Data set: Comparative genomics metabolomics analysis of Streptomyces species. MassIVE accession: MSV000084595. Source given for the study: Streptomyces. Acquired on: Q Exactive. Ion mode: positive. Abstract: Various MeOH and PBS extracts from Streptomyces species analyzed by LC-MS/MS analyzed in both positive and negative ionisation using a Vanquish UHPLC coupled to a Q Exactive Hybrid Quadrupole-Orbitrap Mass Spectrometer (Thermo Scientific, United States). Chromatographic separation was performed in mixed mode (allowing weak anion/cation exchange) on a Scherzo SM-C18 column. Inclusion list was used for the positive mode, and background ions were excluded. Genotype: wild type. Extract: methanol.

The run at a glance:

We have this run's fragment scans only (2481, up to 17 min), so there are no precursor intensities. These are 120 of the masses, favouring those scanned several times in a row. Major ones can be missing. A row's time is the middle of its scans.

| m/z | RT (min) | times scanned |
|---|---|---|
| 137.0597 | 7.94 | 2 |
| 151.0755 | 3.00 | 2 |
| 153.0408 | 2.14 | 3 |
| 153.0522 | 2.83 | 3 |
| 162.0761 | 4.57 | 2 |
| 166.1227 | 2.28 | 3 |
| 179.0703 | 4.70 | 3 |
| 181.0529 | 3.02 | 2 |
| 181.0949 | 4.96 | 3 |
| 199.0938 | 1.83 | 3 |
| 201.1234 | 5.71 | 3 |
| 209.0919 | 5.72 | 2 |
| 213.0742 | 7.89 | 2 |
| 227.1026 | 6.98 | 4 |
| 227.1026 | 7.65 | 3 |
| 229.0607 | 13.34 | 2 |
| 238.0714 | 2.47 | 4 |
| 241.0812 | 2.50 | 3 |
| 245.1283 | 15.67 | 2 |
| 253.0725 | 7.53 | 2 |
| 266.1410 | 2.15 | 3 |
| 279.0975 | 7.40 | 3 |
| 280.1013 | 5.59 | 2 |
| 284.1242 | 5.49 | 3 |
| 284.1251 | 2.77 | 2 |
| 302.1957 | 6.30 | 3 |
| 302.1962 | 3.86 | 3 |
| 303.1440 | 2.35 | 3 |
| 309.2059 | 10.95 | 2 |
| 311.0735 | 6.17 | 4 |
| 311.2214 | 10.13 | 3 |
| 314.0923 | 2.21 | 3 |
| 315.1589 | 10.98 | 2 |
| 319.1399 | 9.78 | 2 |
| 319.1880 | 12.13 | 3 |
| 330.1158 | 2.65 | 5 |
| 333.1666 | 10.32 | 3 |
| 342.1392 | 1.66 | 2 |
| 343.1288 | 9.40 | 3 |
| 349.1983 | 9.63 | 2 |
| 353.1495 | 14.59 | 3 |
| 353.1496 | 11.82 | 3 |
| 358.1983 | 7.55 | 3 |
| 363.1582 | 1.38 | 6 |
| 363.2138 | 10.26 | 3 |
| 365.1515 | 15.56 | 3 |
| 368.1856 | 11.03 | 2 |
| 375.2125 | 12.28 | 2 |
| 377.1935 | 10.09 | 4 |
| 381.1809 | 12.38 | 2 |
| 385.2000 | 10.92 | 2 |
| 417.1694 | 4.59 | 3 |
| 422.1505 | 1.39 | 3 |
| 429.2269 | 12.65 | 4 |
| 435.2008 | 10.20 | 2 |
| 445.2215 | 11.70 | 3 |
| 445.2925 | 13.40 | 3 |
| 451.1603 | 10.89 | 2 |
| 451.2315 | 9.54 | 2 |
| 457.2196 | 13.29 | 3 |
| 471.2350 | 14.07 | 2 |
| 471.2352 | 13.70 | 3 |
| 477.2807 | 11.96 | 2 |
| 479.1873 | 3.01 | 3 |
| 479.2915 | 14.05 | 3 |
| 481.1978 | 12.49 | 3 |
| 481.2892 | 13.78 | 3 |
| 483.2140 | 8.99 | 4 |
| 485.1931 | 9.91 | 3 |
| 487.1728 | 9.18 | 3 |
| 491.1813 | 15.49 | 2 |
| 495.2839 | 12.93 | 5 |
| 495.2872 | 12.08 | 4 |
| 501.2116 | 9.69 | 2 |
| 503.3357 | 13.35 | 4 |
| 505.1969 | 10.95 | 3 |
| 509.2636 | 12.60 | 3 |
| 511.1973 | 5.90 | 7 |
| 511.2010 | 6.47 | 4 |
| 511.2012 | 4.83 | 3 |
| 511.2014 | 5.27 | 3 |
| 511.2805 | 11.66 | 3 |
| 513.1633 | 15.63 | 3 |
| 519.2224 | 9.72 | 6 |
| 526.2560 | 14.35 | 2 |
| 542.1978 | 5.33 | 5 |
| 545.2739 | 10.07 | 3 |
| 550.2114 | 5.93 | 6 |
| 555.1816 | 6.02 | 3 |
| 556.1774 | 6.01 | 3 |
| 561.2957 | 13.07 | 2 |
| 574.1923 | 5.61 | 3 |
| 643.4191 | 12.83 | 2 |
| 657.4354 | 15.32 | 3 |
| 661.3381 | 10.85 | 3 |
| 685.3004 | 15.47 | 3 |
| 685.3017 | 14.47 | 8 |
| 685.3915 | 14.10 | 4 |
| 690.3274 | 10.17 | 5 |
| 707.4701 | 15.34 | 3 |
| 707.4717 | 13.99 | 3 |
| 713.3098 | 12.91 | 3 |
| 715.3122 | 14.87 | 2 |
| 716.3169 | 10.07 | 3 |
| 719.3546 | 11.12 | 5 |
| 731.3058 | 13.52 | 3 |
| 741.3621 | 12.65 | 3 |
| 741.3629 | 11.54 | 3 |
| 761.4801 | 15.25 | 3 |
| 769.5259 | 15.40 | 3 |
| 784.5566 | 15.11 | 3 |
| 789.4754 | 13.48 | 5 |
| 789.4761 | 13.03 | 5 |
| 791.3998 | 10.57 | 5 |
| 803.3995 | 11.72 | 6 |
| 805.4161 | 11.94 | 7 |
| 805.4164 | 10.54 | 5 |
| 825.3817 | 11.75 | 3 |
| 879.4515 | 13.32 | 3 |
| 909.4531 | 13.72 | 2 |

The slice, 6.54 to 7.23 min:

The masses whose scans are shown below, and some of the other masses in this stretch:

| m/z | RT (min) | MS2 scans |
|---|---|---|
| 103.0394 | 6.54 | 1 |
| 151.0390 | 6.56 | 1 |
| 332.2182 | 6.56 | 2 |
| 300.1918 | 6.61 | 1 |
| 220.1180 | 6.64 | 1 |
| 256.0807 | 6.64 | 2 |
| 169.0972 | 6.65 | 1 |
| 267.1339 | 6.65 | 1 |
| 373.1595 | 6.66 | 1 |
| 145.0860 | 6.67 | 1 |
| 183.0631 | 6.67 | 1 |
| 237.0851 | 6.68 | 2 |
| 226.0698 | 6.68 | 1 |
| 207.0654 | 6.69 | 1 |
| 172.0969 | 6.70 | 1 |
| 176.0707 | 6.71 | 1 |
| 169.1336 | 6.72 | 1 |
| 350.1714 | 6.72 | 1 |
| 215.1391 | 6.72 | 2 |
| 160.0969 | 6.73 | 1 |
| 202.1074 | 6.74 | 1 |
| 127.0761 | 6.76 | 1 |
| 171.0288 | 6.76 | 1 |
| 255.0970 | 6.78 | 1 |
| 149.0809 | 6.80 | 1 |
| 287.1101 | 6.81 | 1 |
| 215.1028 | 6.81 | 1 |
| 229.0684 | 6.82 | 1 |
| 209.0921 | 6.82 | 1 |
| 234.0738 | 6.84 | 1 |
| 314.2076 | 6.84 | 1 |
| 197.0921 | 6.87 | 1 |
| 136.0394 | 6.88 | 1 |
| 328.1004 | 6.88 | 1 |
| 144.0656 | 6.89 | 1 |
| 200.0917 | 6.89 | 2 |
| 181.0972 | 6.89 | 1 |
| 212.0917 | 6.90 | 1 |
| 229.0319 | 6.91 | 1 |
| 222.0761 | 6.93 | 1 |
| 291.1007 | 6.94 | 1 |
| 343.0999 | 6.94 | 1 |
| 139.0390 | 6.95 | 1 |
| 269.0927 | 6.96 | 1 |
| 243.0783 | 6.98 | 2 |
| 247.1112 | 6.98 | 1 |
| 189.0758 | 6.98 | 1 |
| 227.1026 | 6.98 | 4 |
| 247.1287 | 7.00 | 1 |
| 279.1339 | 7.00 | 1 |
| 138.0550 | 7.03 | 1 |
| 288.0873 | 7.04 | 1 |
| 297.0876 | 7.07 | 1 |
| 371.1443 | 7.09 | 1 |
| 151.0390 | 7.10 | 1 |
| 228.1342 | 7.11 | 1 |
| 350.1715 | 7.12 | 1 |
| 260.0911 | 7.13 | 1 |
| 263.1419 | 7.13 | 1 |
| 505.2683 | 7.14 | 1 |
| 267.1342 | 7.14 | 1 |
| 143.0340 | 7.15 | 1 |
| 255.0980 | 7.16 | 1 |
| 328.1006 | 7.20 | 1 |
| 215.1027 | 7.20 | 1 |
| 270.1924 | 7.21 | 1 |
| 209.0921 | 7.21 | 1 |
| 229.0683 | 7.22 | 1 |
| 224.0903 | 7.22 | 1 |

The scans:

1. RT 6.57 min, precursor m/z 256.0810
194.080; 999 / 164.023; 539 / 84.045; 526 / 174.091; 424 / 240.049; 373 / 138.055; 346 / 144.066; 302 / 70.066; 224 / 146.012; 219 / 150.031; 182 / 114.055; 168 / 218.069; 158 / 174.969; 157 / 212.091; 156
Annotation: Losses from the precursor: CO2 to 212.091. Ion formula C11H14NO6+; adduct and structure open. A better scan would help confirm this.

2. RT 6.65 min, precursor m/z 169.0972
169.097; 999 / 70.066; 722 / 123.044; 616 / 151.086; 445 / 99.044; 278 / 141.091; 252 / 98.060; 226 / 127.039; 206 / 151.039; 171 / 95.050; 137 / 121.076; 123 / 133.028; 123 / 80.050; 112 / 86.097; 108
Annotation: Losses from the precursor: H2O to 151.086. Fragments: 151.086 C8H11N2O+, 123.044 C7H7O2+, 99.044 C5H7O2+, 98.060 C5H8NO+, 95.050 C6H7O+, 70.066 C4H8N+. C8H13N2O2+; most likely C8H12N2O2 as [M+H]+. No structure assigned. Estimated probability 0.73.
Chance of each structure for C8H12N2O2 [M+H]+: Cyclo(-Ala-Pro), CC1N=C(O)C2CCCN2C1=O, p=0.55; N-prop-2-enoylpyrrolidine-2-carboxamide, C=CC(=O)NC(=O)C1CCCN1, p=0.04; something else, p=0.41

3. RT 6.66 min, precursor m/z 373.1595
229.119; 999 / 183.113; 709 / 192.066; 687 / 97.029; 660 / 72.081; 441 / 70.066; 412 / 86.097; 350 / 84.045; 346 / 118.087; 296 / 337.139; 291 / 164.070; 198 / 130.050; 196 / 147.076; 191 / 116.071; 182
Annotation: Losses from the precursor: 2 H2O to 337.139. Fragment formulas: 229.119 C10H17N2O4+, 192.066 C10H10NO3+, 183.113 C9H15N2O2+, 97.029 C5H5O2+. Tentative composition C16H25N2O8+. Estimated probability 0.80.

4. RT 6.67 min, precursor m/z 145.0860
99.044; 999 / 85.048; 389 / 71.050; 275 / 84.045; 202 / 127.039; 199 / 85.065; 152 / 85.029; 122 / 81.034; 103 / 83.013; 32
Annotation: Assigned product ions: 99.044 C5H7O2+, 85.065 C5H9O+, 85.029 C4H5O2+, 81.034 C5H5O+, 71.050 C4H7O+. C7H13O3+; most likely C7H12O3 as [M+H]+. No structure assigned. Estimated probability 0.98.
Chance of each structure for C7H12O3 [M+H]+: Ethyl levulinate, CCOC(=O)CCC(C)=O, p=0.26; something else, p=0.74

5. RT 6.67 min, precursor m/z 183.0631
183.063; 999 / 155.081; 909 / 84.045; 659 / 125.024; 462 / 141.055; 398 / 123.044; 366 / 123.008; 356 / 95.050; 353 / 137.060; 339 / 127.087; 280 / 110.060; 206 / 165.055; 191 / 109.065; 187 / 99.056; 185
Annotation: Fragments with one fitting formula: 141.055 C7H9O3+, 125.024 C6H5O3+, 110.060 C6H8NO+.

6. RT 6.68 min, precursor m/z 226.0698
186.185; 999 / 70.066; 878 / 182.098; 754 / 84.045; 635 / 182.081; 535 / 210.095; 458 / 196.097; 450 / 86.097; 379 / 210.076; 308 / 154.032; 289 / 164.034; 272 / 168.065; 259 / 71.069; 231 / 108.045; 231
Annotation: Losses from the precursor: CO2 to 182.081. Fragments with one fitting formula: 108.045 C6H6NO+, 86.097 C5H12N+. Possible markers: 86.097 (leucine or isoleucine immonium).

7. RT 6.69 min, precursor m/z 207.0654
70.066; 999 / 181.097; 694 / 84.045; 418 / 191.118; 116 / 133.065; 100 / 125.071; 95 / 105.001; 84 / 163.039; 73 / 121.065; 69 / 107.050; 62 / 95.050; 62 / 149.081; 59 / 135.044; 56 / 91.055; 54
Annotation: Losses from the precursor: C2H2O3 to 133.065. Fragments with one fitting formula: 125.071 C6H9N2O+, 121.065 C8H9O+, 107.050 C7H7O+, 95.050 C6H7O+, 84.045 C4H6NO+. Possible markers: 84.045 (glutamate or glutamine fragment).

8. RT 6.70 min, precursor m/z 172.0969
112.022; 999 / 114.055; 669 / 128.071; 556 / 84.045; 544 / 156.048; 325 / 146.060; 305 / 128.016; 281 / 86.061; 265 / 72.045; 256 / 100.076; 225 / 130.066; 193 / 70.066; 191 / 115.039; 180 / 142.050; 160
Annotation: Assigned product ions: 128.071 C6H10NO2+, 114.055 C5H8NO2+. C8H14NO3+; most likely C8H13NO3 as [M+H]+. No structure assigned. Estimated probability 0.86.

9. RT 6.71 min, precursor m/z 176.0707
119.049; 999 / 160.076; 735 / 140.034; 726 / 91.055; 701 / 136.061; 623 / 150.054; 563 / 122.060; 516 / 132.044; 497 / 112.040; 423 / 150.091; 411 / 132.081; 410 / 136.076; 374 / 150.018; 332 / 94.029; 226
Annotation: Losses from the precursor: CO2 to 132.081. Fragments: 119.049 C8H7O+, 91.055 C7H7+. C10H10NO2+; most likely C10H9NO2 as [M+H]+. No structure assigned. Estimated probability 0.87.

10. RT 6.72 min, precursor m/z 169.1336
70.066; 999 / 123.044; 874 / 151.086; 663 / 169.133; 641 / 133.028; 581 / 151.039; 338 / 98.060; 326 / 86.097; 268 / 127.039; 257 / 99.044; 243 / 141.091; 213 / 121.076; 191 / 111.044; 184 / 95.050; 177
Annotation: Tentative composition C9H17N2O+. A better scan would help confirm this.

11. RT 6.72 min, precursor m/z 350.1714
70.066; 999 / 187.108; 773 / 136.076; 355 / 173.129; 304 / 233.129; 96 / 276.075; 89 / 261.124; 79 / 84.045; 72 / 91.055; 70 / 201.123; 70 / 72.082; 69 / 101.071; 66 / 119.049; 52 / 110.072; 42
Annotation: Fragments: 187.108 C8H15N2O3+, 136.076 C8H10NO+, 70.066 C4H8N+. Tentatively Tyr-Pro-Ala, CC(NC(=O)C1CCCN1C(=O)C(N)Cc1ccc(O)cc1)C(=O)O or a related isomer (C17H23N3O5, [M+H]+). Estimated probability 0.62.

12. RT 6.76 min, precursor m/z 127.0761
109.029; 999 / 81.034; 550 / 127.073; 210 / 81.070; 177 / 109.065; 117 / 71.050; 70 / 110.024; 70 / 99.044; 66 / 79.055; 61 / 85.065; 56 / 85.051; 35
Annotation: Losses from the precursor: H2O to 109.065, CH2O2 to 81.070, C2H6O to 81.034. Fragments with one fitting formula: 109.065 C7H9O+, 99.044 C5H7O2+, 81.070 C6H9+, 81.034 C5H5O+, 79.055 C6H7+.

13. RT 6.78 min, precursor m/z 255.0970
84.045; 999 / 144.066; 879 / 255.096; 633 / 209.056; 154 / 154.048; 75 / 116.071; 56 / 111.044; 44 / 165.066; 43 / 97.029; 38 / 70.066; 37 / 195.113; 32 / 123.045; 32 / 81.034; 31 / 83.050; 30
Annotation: Losses from the precursor: C2H6O to 209.056. Fragments with one fitting formula: 144.066 C6H10NO3+, 116.071 C5H10NO2+.

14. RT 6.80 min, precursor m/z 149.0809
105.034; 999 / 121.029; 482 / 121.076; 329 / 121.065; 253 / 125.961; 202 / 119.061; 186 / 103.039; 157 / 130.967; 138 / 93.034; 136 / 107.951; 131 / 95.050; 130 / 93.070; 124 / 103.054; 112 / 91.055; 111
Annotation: Losses from the precursor: C2H6O to 103.039, 3 H2O to 95.050. Peaks explained: 103.039 C4H7O3+, 95.050 C6H7O+. Tentative composition C6H13O4+. Some main peaks are unassigned, so the spectrum may be mixed.

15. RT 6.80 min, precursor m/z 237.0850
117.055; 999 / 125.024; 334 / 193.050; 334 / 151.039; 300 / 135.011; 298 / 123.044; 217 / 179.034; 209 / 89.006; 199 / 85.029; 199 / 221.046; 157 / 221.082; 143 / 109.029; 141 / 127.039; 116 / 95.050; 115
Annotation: Fragments with one fitting formula: 151.039 C8H7O3+, 125.024 C6H5O3+, 123.044 C7H7O2+, 117.055 C5H9O3+, 85.029 C4H5O2+.

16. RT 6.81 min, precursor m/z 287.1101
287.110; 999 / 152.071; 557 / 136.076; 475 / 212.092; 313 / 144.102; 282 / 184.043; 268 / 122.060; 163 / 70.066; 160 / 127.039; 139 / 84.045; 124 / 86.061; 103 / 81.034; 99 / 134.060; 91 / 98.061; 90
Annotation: Fragments with one fitting formula: 152.071 C8H10NO2+, 144.102 C7H14NO2+, 136.076 C8H10NO+, 122.060 C7H8NO+, 84.045 C4H6NO+. Possible markers: 136.076 (tyrosine immonium), 84.045 (glutamate or glutamine fragment).

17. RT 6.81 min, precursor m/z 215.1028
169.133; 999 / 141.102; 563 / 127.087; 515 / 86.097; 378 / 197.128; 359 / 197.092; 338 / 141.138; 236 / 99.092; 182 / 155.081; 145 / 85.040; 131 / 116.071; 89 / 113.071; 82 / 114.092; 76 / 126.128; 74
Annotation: Losses from the precursor: H2O to 197.092, C2H4O2 to 155.081, C2H2O3 to 141.102. Assigned ions: 141.102 C7H13N2O+, 127.087 C6H11N2O+. C9H15N2O4+; most likely C9H14N2O4 as [M+H]+. No structure assigned. Estimated probability 0.97.

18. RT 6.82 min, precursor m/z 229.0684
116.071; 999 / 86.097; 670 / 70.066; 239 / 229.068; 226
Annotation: Not annotated.

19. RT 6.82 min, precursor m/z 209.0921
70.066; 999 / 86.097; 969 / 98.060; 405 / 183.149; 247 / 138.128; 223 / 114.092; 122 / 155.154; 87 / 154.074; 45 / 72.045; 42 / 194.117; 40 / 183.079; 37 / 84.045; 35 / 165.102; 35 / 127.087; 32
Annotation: Assigned ions: 98.060 C5H8NO+, 72.045 C3H6NO+, 70.066 C4H8N+. Tentative composition C10H13N2O3+.

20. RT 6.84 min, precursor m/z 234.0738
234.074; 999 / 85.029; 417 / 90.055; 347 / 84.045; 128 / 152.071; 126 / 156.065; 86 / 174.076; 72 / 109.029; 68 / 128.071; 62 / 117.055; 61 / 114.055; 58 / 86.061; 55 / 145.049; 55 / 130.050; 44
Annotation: Tentative composition C10H13NNaO4+. Another ion of the same compound would help confirm this. Estimated probability 0.88.

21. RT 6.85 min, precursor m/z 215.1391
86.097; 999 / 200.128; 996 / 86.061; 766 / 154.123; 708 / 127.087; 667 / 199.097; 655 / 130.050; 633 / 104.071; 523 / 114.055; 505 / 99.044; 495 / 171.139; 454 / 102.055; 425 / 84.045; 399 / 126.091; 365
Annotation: Losses from the precursor: C5H7NO3 to 86.097. Assigned product ions: 154.123 C9H16NO+, 127.087 C6H11N2O+, 86.097 C5H12N+, 86.061 C4H8NO+. C10H19N2O3+; most likely C10H18N2O3 as [M+H]+. No structure assigned. Estimated probability 0.83.

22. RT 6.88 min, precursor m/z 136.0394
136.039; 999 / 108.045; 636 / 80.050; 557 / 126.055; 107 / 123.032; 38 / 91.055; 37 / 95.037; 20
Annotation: Assigned product ions: 108.045 C6H6NO+, 80.050 C5H6N+. C7H7NO3, seen as [M+H-H2O]+; assigned to 5-Aminosalicylic acid, Nc1ccc(O)c(C(=O)O)c1. Estimated probability 1.00.
Chance of each structure for C7H7NO3 [M+H-H2O]+: 5-Aminosalicylic acid, Nc1ccc(O)c(C(=O)O)c1, p=1.00; something else, p=0.00

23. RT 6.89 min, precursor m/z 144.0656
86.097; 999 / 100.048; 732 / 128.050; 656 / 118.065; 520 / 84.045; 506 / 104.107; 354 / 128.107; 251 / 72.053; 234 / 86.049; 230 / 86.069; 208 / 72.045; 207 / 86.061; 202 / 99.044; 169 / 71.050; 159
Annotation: Losses from the precursor: CH3NO to 99.044, C2H4O2 to 84.045. Ion formula C6H10NO3+; adduct and structure open. A better scan would help confirm this. Some main peaks are unassigned, so the spectrum may be mixed.

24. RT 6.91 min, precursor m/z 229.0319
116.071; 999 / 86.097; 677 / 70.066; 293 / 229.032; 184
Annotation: Unknown.

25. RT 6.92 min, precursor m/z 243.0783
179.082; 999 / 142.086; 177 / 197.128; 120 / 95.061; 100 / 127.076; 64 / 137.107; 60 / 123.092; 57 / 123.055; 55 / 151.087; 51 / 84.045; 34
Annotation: Fragments with one fitting formula: 142.086 C7H12NO2+, 137.107 C8H13N2+, 127.076 C7H11O2+, 123.092 C7H11N2+, 95.061 C5H7N2+.

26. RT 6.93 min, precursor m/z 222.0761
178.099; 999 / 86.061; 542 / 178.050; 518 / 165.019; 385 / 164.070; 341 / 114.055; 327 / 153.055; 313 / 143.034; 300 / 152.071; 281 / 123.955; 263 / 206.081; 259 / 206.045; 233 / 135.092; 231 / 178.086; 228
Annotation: Losses from the precursor: CO2 to 178.086. Peaks explained: 178.050 C9H8NO3+, 165.019 C8H5O4+, 86.061 C4H8NO+. Tentative composition C11H12NO4+. Estimated probability 0.62.
Chance of each structure for C11H11NO4 [M+H]+: COc1ccc2c(c1)OC(C)=C(O)N2C=O, p=0.14; something else, p=0.86

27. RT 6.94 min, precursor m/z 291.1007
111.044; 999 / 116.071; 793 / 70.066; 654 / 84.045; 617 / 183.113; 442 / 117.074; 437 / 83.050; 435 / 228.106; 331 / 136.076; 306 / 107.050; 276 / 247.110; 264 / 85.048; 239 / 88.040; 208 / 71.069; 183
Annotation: Losses from the precursor: CO2 to 247.110. Fragment formulas: 116.071 C5H10NO2+, 111.044 C6H7O2+, 70.066 C4H8N+. Tentative composition C11H19N2O5S+. Estimated probability 0.67.
Chance of each structure for C11H18N2O5S [M+H]+: CS(=O)CCC(NC=O)C(=O)N1CCCC1C(=O)O (in silico), p=0.13; something else, p=0.87

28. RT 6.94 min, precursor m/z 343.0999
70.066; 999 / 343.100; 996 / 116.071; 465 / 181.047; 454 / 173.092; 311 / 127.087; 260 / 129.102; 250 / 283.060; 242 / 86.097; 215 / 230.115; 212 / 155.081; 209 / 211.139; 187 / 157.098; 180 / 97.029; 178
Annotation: Losses from the precursor: C6H10O5 to 181.047. Fragments with one fitting formula: 173.092 C7H13N2O3+, 155.081 C7H11N2O2+, 129.102 C6H13N2O+, 127.087 C6H11N2O+, 116.071 C5H10NO2+.

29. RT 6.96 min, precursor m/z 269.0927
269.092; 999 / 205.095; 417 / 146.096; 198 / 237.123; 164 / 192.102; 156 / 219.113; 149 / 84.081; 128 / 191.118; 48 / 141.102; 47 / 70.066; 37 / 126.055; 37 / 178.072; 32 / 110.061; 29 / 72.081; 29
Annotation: C10H18N2NaO3S+; most likely C10H18N2O3S as [M+Na]+. No structure assigned. Another ion of the same compound would help confirm this. Estimated probability 0.92.

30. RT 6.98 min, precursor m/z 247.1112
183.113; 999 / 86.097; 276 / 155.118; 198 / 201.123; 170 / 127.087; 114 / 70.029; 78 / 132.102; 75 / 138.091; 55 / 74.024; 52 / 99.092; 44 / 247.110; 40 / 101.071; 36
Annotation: Comes out with scan 29, and together they fit one molecule, C10H18N2O3S, as [M+Na]+ there and [M+H]+ here. The ion is then C10H19N2O3S+.

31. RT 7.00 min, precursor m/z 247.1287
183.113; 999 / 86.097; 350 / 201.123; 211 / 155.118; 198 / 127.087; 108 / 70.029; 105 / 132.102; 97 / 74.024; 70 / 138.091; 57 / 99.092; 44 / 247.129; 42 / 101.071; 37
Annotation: Losses from the precursor: CH2O2 to 201.123, CH2O2 + H2O to 183.113. Assigned product ions: 183.113 C9H15N2O2+, 86.097 C5H12N+. C10H19N2O5+; most likely C10H18N2O5 as [M+H]+. No structure assigned. Estimated probability 0.99. Class: Carboxylic acids and derivatives.
Chance of each structure for C10H18N2O5 [M+H]+: Asp-Ile, CCC(C)C(NC(=O)C(N)CC(=O)O)C(=O)O, p=0.17; aspartylleucine, CC(C)CC(NC(=O)C(N)CC(=O)O)C(=O)O, p=0.07; beta-Asp-Ile, CCC(C)C(NC(=O)CC(N)C(=O)O)C(=O)O, p=0.07; beta-Aspartylleucine, CC(C)CC(NC(=O)CC(N)C(=O)O)C(=O)O, p=0.06; something else, p=0.63

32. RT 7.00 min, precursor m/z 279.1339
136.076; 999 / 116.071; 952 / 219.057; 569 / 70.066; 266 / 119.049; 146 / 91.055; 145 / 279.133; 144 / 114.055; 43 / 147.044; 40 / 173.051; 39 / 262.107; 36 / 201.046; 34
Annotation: [M+H]+, C14H18N2O4, C(N)(Cc1ccc(O)cc1)C(=O)N1CCCC1C(=O)O, tyrosyl-proline [level 2]

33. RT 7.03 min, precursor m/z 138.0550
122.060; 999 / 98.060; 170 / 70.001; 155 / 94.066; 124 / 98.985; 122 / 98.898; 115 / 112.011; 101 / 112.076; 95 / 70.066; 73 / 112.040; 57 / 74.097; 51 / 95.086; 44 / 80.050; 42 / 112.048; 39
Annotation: Losses from the precursor: CO2 to 94.066. Fragments: 112.040 C5H6NO2+, 94.066 C6H8N+, 80.050 C5H6N+. Ion formula C7H8NO2+; adduct and structure open.

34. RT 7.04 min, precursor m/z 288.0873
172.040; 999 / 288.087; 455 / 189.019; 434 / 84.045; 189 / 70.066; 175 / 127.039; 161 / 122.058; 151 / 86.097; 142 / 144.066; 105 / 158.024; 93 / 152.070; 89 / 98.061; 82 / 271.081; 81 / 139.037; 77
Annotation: Fragments with one fitting formula: 152.070 C8H10NO2+, 127.039 C6H7O3+, 98.061 C5H8NO+, 86.097 C5H12N+, 84.045 C4H6NO+. Possible markers: 84.045 (glutamate or glutamine fragment).

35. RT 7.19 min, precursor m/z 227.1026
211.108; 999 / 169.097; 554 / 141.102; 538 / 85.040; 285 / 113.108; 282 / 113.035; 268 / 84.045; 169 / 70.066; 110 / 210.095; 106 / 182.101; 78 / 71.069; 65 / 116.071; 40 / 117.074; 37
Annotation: Losses from the precursor: C3H2O3 to 141.102. Assigned ions: 169.097 C8H13N2O2+, 141.102 C7H13N2O+. C10H15N2O4+; most likely C10H14N2O4 as [M+H]+. No structure assigned. Estimated probability 0.75. Class: Carboxylic acids and derivatives.

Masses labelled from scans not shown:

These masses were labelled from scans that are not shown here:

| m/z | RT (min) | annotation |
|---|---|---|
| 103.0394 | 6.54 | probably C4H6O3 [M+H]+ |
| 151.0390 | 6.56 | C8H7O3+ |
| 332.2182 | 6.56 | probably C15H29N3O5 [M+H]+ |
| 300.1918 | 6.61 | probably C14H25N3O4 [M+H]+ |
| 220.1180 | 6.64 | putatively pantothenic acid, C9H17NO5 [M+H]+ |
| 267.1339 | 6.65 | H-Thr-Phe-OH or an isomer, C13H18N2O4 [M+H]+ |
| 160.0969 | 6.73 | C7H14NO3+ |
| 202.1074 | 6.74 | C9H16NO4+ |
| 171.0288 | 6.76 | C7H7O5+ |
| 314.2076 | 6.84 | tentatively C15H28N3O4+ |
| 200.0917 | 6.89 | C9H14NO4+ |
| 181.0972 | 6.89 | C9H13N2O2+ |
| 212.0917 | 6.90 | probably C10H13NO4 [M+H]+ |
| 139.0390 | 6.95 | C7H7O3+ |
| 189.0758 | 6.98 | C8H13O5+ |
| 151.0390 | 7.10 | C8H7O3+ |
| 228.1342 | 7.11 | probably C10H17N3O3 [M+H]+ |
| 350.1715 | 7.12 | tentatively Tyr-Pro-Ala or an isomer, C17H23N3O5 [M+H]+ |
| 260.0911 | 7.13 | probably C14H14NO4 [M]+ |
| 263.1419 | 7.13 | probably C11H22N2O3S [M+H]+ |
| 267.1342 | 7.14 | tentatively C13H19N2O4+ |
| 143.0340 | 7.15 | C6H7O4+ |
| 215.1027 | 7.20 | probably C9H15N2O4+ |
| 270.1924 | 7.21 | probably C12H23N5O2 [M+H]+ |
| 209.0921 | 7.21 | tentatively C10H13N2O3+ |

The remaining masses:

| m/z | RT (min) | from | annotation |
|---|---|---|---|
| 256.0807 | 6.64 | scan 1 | probably C11H14NO6+ |
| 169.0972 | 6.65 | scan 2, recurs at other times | probably C8H12N2O2 [M+H]+ (perhaps background, or a peak's tail) |
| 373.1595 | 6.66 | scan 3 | tentatively C16H25N2O8+ |
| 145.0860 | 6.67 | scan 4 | probably C7H12O3 [M+H]+ |
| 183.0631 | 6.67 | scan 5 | no label |
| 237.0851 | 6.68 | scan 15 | no label |
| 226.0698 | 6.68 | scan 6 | no label |
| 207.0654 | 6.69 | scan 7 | no label |
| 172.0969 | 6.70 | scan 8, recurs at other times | probably C8H13NO3 [M+H]+ (perhaps background, or a peak's tail) |
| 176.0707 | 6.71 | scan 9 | probably C10H9NO2 [M+H]+ |
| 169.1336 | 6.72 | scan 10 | tentatively C9H17N2O+ |
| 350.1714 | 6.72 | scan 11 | tentatively Tyr-Pro-Ala or an isomer, C17H23N3O5 [M+H]+ |
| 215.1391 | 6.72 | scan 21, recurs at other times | probably C10H18N2O3 [M+H]+ (perhaps background, or a peak's tail) |
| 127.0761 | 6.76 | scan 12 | no label |
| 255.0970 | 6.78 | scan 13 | no label |
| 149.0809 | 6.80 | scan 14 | tentatively C6H13O4+ (the spectrum may be mixed) |
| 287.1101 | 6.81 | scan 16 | no label |
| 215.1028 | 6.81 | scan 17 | probably C9H14N2O4 [M+H]+ |
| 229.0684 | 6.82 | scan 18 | no label |
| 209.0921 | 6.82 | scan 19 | tentatively C10H13N2O3+ |
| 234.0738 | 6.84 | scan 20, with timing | probably [M+Na]+ of the molecule that gives 212.0917 (C10H13NO4) |
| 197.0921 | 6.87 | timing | probably [M+H-H2O]+ of the molecule that gives 215.1028 (C9H14N2O4) |
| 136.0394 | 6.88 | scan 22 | 5-Aminosalicylic acid, C7H7NO3 [M+H-H2O]+ |
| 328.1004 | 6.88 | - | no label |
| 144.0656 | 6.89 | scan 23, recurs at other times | probably C6H10NO3+ (the spectrum may be mixed) (perhaps background, or a peak's tail) |
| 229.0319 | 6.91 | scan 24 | no label |
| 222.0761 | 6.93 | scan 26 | tentatively C11H12NO4+ |
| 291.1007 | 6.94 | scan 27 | tentatively C11H19N2O5S+ |
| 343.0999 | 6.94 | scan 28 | no label |
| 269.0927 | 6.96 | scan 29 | probably C10H18N2O3S [M+Na]+ |
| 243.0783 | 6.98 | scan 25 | no label |
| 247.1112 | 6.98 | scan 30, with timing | probably [M+H]+ of the molecule that gives 269.0927 (C10H18N2O3S) |
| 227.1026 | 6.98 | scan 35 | probably C10H14N2O4 [M+H]+ |
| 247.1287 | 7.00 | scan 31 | probably C10H18N2O5 [M+H]+ |
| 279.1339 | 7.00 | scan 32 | putatively tyrosyl-proline, C14H18N2O4 [M+H]+ |
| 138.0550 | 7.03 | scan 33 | probably C7H8NO2+ |
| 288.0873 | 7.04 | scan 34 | no label |
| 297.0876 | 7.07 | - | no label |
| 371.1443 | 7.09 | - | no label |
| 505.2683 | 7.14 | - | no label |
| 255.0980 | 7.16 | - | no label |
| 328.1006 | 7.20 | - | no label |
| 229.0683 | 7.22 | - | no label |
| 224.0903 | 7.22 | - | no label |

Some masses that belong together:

- At 6.81 min, 2 masses probably come from one molecule, C9H14N2O4: 215.1028 [M+H]+ and 197.0921 [M+H-H2O]+.
- At 6.90 min, 2 masses probably come from one molecule, C10H13NO4: 212.0917 [M+H]+ and 234.0738 [M+Na]+.
- At 6.96 min, 2 masses probably come from one molecule, C10H18N2O3S: 269.0927 [M+Na]+ and 247.1112 [M+H]+.